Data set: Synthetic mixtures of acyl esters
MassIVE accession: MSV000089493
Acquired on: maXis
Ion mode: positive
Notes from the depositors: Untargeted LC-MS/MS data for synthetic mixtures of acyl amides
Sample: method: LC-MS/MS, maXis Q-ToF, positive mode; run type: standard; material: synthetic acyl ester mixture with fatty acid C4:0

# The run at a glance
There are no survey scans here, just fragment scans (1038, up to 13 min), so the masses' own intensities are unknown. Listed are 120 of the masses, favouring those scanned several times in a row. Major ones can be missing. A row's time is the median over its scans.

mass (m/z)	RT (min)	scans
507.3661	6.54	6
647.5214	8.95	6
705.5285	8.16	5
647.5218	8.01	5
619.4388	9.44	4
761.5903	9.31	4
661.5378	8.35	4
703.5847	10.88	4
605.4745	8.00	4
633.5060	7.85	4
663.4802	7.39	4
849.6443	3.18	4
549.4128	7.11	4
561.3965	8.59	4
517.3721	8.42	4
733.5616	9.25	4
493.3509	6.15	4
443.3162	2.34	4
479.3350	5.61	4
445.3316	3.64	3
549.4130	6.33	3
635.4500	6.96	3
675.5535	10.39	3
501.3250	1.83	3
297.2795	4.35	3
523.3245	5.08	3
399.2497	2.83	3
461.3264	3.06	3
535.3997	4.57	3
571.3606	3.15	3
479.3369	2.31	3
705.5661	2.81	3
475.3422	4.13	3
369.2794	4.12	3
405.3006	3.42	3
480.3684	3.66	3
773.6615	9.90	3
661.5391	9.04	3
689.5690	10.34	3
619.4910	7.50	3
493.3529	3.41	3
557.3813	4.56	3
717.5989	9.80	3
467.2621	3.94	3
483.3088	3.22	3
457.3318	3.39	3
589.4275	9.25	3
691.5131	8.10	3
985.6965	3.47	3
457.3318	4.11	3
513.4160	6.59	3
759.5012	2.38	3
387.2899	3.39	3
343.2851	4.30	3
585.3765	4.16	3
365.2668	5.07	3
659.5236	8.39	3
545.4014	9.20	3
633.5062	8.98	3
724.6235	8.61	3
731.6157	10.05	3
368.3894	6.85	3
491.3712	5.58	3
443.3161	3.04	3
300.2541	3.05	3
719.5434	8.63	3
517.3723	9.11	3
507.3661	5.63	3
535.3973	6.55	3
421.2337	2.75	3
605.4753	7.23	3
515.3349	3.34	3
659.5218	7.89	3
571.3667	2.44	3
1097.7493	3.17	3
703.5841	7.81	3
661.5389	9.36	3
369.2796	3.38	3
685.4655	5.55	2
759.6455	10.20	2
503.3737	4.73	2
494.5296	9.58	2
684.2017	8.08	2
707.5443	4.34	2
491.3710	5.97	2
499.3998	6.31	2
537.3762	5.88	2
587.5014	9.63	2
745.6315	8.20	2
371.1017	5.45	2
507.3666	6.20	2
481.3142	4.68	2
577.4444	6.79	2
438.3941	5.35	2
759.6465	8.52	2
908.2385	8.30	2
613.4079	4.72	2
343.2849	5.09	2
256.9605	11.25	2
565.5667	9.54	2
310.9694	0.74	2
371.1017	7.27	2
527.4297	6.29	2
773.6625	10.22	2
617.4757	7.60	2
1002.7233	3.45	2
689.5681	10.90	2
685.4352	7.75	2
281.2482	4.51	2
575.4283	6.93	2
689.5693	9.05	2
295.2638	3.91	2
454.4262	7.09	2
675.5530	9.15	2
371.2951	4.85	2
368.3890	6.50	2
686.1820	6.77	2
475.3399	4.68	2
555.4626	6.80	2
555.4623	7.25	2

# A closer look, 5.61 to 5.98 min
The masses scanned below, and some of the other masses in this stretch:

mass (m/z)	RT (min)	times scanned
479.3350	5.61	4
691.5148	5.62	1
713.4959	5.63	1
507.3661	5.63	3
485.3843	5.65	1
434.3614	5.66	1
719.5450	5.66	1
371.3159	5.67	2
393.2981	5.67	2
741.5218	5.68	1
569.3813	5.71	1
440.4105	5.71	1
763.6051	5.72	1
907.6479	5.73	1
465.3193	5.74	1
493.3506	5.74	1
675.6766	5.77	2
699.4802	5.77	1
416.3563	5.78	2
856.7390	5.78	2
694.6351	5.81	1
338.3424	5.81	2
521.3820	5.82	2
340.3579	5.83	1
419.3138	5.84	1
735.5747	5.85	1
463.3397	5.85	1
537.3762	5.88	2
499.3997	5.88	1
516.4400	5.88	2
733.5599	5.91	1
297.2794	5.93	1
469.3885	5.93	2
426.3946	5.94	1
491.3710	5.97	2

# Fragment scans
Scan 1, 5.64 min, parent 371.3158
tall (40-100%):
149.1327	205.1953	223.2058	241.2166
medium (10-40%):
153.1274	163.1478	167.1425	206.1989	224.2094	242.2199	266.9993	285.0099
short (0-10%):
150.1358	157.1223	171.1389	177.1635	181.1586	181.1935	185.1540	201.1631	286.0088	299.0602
Ion C22H43O4+, likely [M+H]+ of C22H42O4; structure open. Class: Fatty Acyls.
Candidates for C22H42O4 [M+H]+, with the chance of each: 0.06 3-hexanoyloxyhexadecanoic acid, CCCCCCCCCCCCCC(CC(=O)O)OC(=O)CCCCC | 0.05 CCCCCCCCCCCCC(CC(=O)O)OC(=O)CCCCCC (in silico) | 0.04 8-heptanoyloxypentadecanoic acid, CCCCCCCC(CCCCCCC(=O)O)OC(=O)CCCCCC | 0.85 other
Assigned peaks: 149.1327: C11H17+ | 153.1274: C10H17O+ | 157.1223: C9H17O2+ | 163.1478: C12H19+ | 167.1425: C11H19O+ | 181.1586: C12H21O+ | 185.1540: C11H21O2+ | 201.1631: C15H21+ | 223.2058: C15H27O+ | 241.2166: C15H29O2+

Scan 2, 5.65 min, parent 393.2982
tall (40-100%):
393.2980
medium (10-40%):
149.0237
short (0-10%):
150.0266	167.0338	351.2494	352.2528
Comes out with scan 1, and the two masses fit one molecule, C22H42O4, as [M+H]+ there and [M+Na]+ here. So this ion is probably C22H42NaO4+.

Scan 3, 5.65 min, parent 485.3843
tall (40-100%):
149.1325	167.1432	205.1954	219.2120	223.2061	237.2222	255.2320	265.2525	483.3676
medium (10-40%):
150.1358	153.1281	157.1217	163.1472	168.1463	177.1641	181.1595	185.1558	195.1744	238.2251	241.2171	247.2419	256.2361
Ion C28H53O6+, likely [M+H]+ of C28H52O6; structure open.
Assigned peaks: 149.1325: C11H17+ | 153.1281: C10H17O+ | 157.1217: C9H17O2+ | 163.1472: C12H19+ | 167.1432: C11H19O+ | 177.1641: C13H21+ | 195.1744: C13H23O+ | 205.1954: C15H25+ | 223.2061: C15H27O+ | 247.2419: C18H31+ | 255.2320: C16H31O2+ | 265.2525: C18H33O+

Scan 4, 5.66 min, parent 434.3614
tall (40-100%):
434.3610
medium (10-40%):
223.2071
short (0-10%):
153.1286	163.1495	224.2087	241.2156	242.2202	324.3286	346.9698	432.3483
Best ion formula, uncertain: C25H49NNaO3+. This ion alone may not settle the call.

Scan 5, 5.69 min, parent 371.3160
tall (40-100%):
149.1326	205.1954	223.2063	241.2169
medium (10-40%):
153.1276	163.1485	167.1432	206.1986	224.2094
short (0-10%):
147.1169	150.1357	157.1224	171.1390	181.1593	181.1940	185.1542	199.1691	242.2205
Composition C22H43O4+; not identified further. Class: Fatty Acyls.
Assigned peaks: 149.1326: C11H17+ | 153.1276: C10H17O+ | 157.1224: C9H17O2+ | 163.1485: C12H19+ | 167.1432: C11H19O+ | 181.1593: C12H21O+ | 185.1542: C11H21O2+ | 223.2063: C15H27O+ | 241.2169: C15H29O2+

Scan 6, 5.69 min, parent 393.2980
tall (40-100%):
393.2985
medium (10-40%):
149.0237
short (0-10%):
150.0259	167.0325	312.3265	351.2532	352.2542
Comes out with scan 1, and the two masses fit one molecule, C22H42O4, as [M+H]+ there and [M+Na]+ here. The ion is then C22H42NaO4+.

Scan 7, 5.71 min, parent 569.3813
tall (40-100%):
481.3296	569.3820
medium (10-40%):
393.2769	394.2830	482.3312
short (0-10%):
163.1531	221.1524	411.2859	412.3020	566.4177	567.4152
Best ion formula, uncertain: C33H54NaO6+.
Assigned peaks: 221.1524: C14H21O2+ | 393.2769: C25H38NaO2+ | 411.2859: C25H40NaO3+ | 569.3820: C33H54NaO6+ (precursor)

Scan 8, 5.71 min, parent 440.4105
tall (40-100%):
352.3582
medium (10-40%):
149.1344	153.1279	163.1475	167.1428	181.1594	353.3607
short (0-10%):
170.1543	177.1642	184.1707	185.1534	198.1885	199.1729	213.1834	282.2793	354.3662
Best ion formula, uncertain: C27H54NO3+.
Assigned peaks: 153.1279: C10H17O+ | 163.1475: C12H19+ | 167.1428: C11H19O+ | 170.1543: C10H20NO+ | 177.1642: C13H21+ | 185.1534: C11H21O2+ | 352.3582: C23H46NO+

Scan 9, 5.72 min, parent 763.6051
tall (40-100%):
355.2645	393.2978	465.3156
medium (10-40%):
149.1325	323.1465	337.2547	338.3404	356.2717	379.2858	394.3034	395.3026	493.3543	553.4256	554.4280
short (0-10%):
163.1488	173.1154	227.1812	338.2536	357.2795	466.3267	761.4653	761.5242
Appears at about the same time as scan 1, and the two masses fit one molecule, C22H42O4, as [M+H]+ there and [2M+Na]+ here. Tentatively 2-hydroxy myristic acid-C8:0, CCCCCCCCCCCC(CC(=O)O)OC(=O)CCCCCCC or a related isomer (C22H42O4, [2M+Na]+). This ion alone may not settle the call.
Assigned peaks: 149.1325: C11H17+ | 163.1488: C12H19+ | 323.1465: C15H24NaO6+ | 356.2717: C24H36O2+• | 357.2795: C24H37O2+ | 465.3156: C25H46NaO6+

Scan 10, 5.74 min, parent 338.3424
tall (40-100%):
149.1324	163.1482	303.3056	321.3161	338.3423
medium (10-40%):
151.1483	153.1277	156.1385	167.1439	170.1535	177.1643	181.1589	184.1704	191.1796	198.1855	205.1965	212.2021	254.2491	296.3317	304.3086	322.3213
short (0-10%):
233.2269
Tentatively the lipid FA 22:1 amide (C22H43NO, [M+H]+).
Assigned peaks: 149.1324: C11H17+ | 151.1483: C11H19+ | 153.1277: C10H17O+ | 156.1385: C9H18NO+ | 163.1482: C12H19+ | 170.1535: C10H20NO+ | 177.1643: C13H21+ | 181.1589: C12H21O+ | 198.1855: C12H24NO+ | 296.3317: C20H42N+ | 321.3161: C22H41O+ | 338.3423: C22H44NO+ (precursor)

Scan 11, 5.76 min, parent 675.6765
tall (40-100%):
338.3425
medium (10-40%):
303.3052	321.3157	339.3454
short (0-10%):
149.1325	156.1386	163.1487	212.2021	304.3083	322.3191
Elutes with scan 10, and together they fit one molecule, C22H43NO, as [M+H]+ there and [2M+H]+ here. The ion is then C44H87N2O2+.
Assigned peaks: 149.1325: C11H17+ | 303.3052: C22H39+ | 321.3157: C22H41O+ | 338.3425: C22H44NO+

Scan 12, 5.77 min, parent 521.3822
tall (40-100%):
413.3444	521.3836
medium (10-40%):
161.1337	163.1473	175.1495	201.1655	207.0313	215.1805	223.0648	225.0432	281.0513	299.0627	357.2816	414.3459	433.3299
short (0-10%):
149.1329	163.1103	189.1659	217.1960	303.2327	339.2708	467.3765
Low-mass fragments fit 163.1473 C12H19+, 149.1329 C11H17+.

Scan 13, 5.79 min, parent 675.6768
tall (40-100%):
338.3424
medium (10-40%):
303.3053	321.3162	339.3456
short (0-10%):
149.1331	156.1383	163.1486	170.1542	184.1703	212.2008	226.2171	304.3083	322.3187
Comes out with scan 10, and the two masses fit one molecule, C22H43NO, as [M+H]+ there and [2M+H]+ here. So this ion is probably C44H87N2O2+.
Assigned peaks: 149.1331: C11H17+ | 303.3053: C22H39+ | 338.3424: C22H44NO+

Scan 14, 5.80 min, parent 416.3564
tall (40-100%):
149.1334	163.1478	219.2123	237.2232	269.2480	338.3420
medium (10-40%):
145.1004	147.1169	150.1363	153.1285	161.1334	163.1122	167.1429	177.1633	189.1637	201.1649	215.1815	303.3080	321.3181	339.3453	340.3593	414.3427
Low-mass fragments fit 167.1429 C11H19O+, 163.1478 C12H19+, 147.1169 C11H15+, 145.1004 C11H13+.

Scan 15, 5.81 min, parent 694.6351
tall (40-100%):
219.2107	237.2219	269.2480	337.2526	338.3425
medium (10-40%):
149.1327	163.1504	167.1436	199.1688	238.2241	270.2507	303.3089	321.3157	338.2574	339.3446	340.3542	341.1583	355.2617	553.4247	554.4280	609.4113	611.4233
Composition C43H84NO5+; not identified further.
Assigned peaks: 149.1327: C11H17+ | 167.1436: C11H19O+ | 199.1688: C12H23O2+ | 219.2107: C16H27+ | 237.2219: C16H29O+ | 269.2480: C17H33O2+ | 321.3157: C22H41O+ | 337.2526: C24H33O+ | 338.3425: C22H44NO+ | 355.2617: C24H35O2+

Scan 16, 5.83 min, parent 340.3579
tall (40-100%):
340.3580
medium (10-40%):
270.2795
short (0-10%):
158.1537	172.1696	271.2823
Composition C22H46NO+; not identified further. Class: Fatty Acyls.
Assigned peaks: 158.1537: C9H20NO+ | 270.2795: C17H36NO+ | 340.3580: C22H46NO+ (precursor)

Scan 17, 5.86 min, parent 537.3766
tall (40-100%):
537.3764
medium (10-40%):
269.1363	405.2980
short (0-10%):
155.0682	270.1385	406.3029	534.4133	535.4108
Ion C29H54NaO7+, likely [M+Na]+ of C29H54O7; structure open.
Assigned peaks: 155.0682: C6H12NaO3+ | 269.1363: C12H22NaO5+ | 405.2980: C23H42NaO4+ | 537.3764: C29H54NaO7+ (precursor)

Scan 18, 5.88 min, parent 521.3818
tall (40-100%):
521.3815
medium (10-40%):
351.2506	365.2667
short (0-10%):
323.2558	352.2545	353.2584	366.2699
Ion C29H54NaO6+, likely [M+Na]+ of C29H54O6; structure open. This ion alone may not settle the call.
Assigned peaks: 351.2506: C19H36NaO4+ | 521.3815: C29H54NaO6+ (precursor)

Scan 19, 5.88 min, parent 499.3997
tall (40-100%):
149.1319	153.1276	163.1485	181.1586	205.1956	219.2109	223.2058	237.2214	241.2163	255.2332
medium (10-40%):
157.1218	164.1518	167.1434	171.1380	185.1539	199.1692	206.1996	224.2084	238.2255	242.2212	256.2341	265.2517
Appears at about the same time as scan 18, and the two masses fit one molecule, C29H54O6, as [M+Na]+ there and [M+H]+ here. So this ion is probably C29H55O6+.
Assigned peaks: 149.1319: C11H17+ | 153.1276: C10H17O+ | 157.1218: C9H17O2+ | 163.1485: C12H19+ | 167.1434: C11H19O+ | 171.1380: C10H19O2+ | 181.1586: C12H21O+ | 185.1539: C11H21O2+ | 199.1692: C12H23O2+ | 205.1956: C15H25+ | 219.2109: C16H27+ | 223.2058: C15H27O+ | 237.2214: C16H29O+ | 241.2163: C15H29O2+ | 265.2517: C18H33O+

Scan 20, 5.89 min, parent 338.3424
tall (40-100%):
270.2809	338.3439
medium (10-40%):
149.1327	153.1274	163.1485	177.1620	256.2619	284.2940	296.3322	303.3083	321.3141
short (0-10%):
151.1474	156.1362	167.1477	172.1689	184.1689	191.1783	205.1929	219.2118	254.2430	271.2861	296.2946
Composition C22H44NO+; not identified further.

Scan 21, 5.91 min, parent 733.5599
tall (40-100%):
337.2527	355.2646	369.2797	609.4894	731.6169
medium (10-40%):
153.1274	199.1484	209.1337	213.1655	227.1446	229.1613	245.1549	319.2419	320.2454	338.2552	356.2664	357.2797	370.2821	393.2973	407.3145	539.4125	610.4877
Low-mass fragments fit 153.1274 C10H17O+.

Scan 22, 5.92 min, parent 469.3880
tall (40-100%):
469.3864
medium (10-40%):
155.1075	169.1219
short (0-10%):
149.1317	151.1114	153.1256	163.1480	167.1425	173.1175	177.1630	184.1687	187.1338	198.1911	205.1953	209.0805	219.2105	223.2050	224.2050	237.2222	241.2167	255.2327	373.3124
Best ion formula, uncertain: C28H53O5+.
Assigned peaks: 149.1317: C11H17+ | 151.1114: C10H15O+ | 163.1480: C12H19+ | 167.1425: C11H19O+ | 169.1219: C10H17O2+ | 173.1175: C9H17O3+ | 177.1630: C13H21+ | 205.1953: C15H25+ | 219.2105: C16H27+ | 223.2050: C15H27O+ | 241.2167: C15H29O2+ | 469.3864: C28H53O5+ (precursor)

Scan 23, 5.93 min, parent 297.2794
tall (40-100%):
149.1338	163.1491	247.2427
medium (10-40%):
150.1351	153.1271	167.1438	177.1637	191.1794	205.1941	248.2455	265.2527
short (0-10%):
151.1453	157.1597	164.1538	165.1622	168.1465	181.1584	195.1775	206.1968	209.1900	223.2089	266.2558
Neutral losses: CH4O to 265.2527. Low-mass fragments fit 153.1271 C10H17O+.

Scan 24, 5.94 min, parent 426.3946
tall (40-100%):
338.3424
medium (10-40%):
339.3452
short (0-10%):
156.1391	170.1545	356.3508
Composition C26H52NO3+; not identified further.
Assigned peaks: 170.1545: C10H20NO+ | 338.3424: C22H44NO+ | 356.3508: C22H46NO2+

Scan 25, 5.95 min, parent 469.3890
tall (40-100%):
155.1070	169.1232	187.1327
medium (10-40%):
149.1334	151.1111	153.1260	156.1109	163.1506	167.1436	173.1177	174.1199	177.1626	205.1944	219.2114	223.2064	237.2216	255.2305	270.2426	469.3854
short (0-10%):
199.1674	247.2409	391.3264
Ion C28H53O5+, likely [M+H]+ of C28H52O5; structure open. Class: Fatty Acyls. A better scan would help confirm this.
Assigned peaks: 151.1111: C10H15O+ | 155.1070: C9H15O2+ | 167.1436: C11H19O+ | 173.1177: C9H17O3+ | 177.1626: C13H21+ | 187.1327: C10H19O3+ | 205.1944: C15H25+ | 237.2216: C16H29O+ | 247.2409: C18H31+ | 255.2305: C16H31O2+ | 469.3854: C28H53O5+ (precursor)

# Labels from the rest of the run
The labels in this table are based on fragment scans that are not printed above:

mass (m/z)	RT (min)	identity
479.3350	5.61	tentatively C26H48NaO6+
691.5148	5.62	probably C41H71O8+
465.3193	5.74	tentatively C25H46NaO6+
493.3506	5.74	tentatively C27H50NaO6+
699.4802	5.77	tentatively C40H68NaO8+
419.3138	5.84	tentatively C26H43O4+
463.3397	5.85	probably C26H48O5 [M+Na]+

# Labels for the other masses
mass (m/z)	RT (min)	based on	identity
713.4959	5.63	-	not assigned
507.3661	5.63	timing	probably [M+Na]+ of the molecule that gives 485.3843 (C28H52O6)
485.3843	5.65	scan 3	probably C28H52O6 [M+H]+
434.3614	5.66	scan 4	tentatively C25H49NNaO3+
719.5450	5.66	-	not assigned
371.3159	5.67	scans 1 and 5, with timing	probably [M+H]+ of the molecule that gives 763.6051 (tentatively 2-hydroxy myristic acid-C8:0 or an isomer)
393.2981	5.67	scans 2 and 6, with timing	probably [M+Na]+ of the molecule that gives 763.6051 (tentatively 2-hydroxy myristic acid-C8:0 or an isomer)
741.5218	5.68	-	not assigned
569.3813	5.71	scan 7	tentatively C33H54NaO6+
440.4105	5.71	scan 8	tentatively C27H54NO3+
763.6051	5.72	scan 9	tentatively 2-hydroxy myristic acid-C8:0 or an isomer, C22H42O4 [2M+Na]+
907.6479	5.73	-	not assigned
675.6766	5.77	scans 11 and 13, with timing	probably [2M+H]+ of the molecule that gives 338.3424 (tentatively FA 22:1 amide), usually a lab contaminant
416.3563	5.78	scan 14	not assigned
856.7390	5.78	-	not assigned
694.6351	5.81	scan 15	C43H84NO5+
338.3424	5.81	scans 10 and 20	tentatively FA 22:1 amide, C22H43NO [M+H]+, usually a lab contaminant
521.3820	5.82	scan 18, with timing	probably [M+Na]+ of the molecule that gives 499.3997 (C29H54O6)
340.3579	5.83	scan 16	C22H46NO+
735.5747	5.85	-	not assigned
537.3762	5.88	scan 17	probably C29H54O7 [M+Na]+
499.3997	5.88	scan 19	probably C29H54O6 [M+H]+
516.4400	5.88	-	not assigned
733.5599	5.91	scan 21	not assigned
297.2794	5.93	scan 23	not assigned
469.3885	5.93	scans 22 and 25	probably C28H52O5 [M+H]+
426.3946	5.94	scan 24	C26H52NO3+
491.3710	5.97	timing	probably [M+Na]+ of the molecule that gives 469.3885 (C28H52O5)

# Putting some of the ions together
- At 5.65 min, 2 masses probably come from one molecule, C28H52O6: 485.3843 [M+H]+ and 507.3661 [M+Na]+.
- At 5.72 min, 3 masses probably come from one molecule, tentatively 2-hydroxy myristic acid-C8:0 or an isomer (C22H42O4): 763.6051 [2M+Na]+, 371.3159 [M+H]+ and 393.2981 [M+Na]+.
- At 5.81 min, 2 masses probably come from one molecule, tentatively FA 22:1 amide (C22H43NO), usually a lab contaminant: 338.3424 [M+H]+ and 675.6766 [2M+H]+.
- At 5.88 min, 2 masses probably come from one molecule, C29H54O6: 499.3997 [M+H]+ and 521.3820 [M+Na]+.
- At 5.93 min, 2 masses probably come from one molecule, C28H52O5: 469.3885 [M+H]+ and 491.3710 [M+Na]+.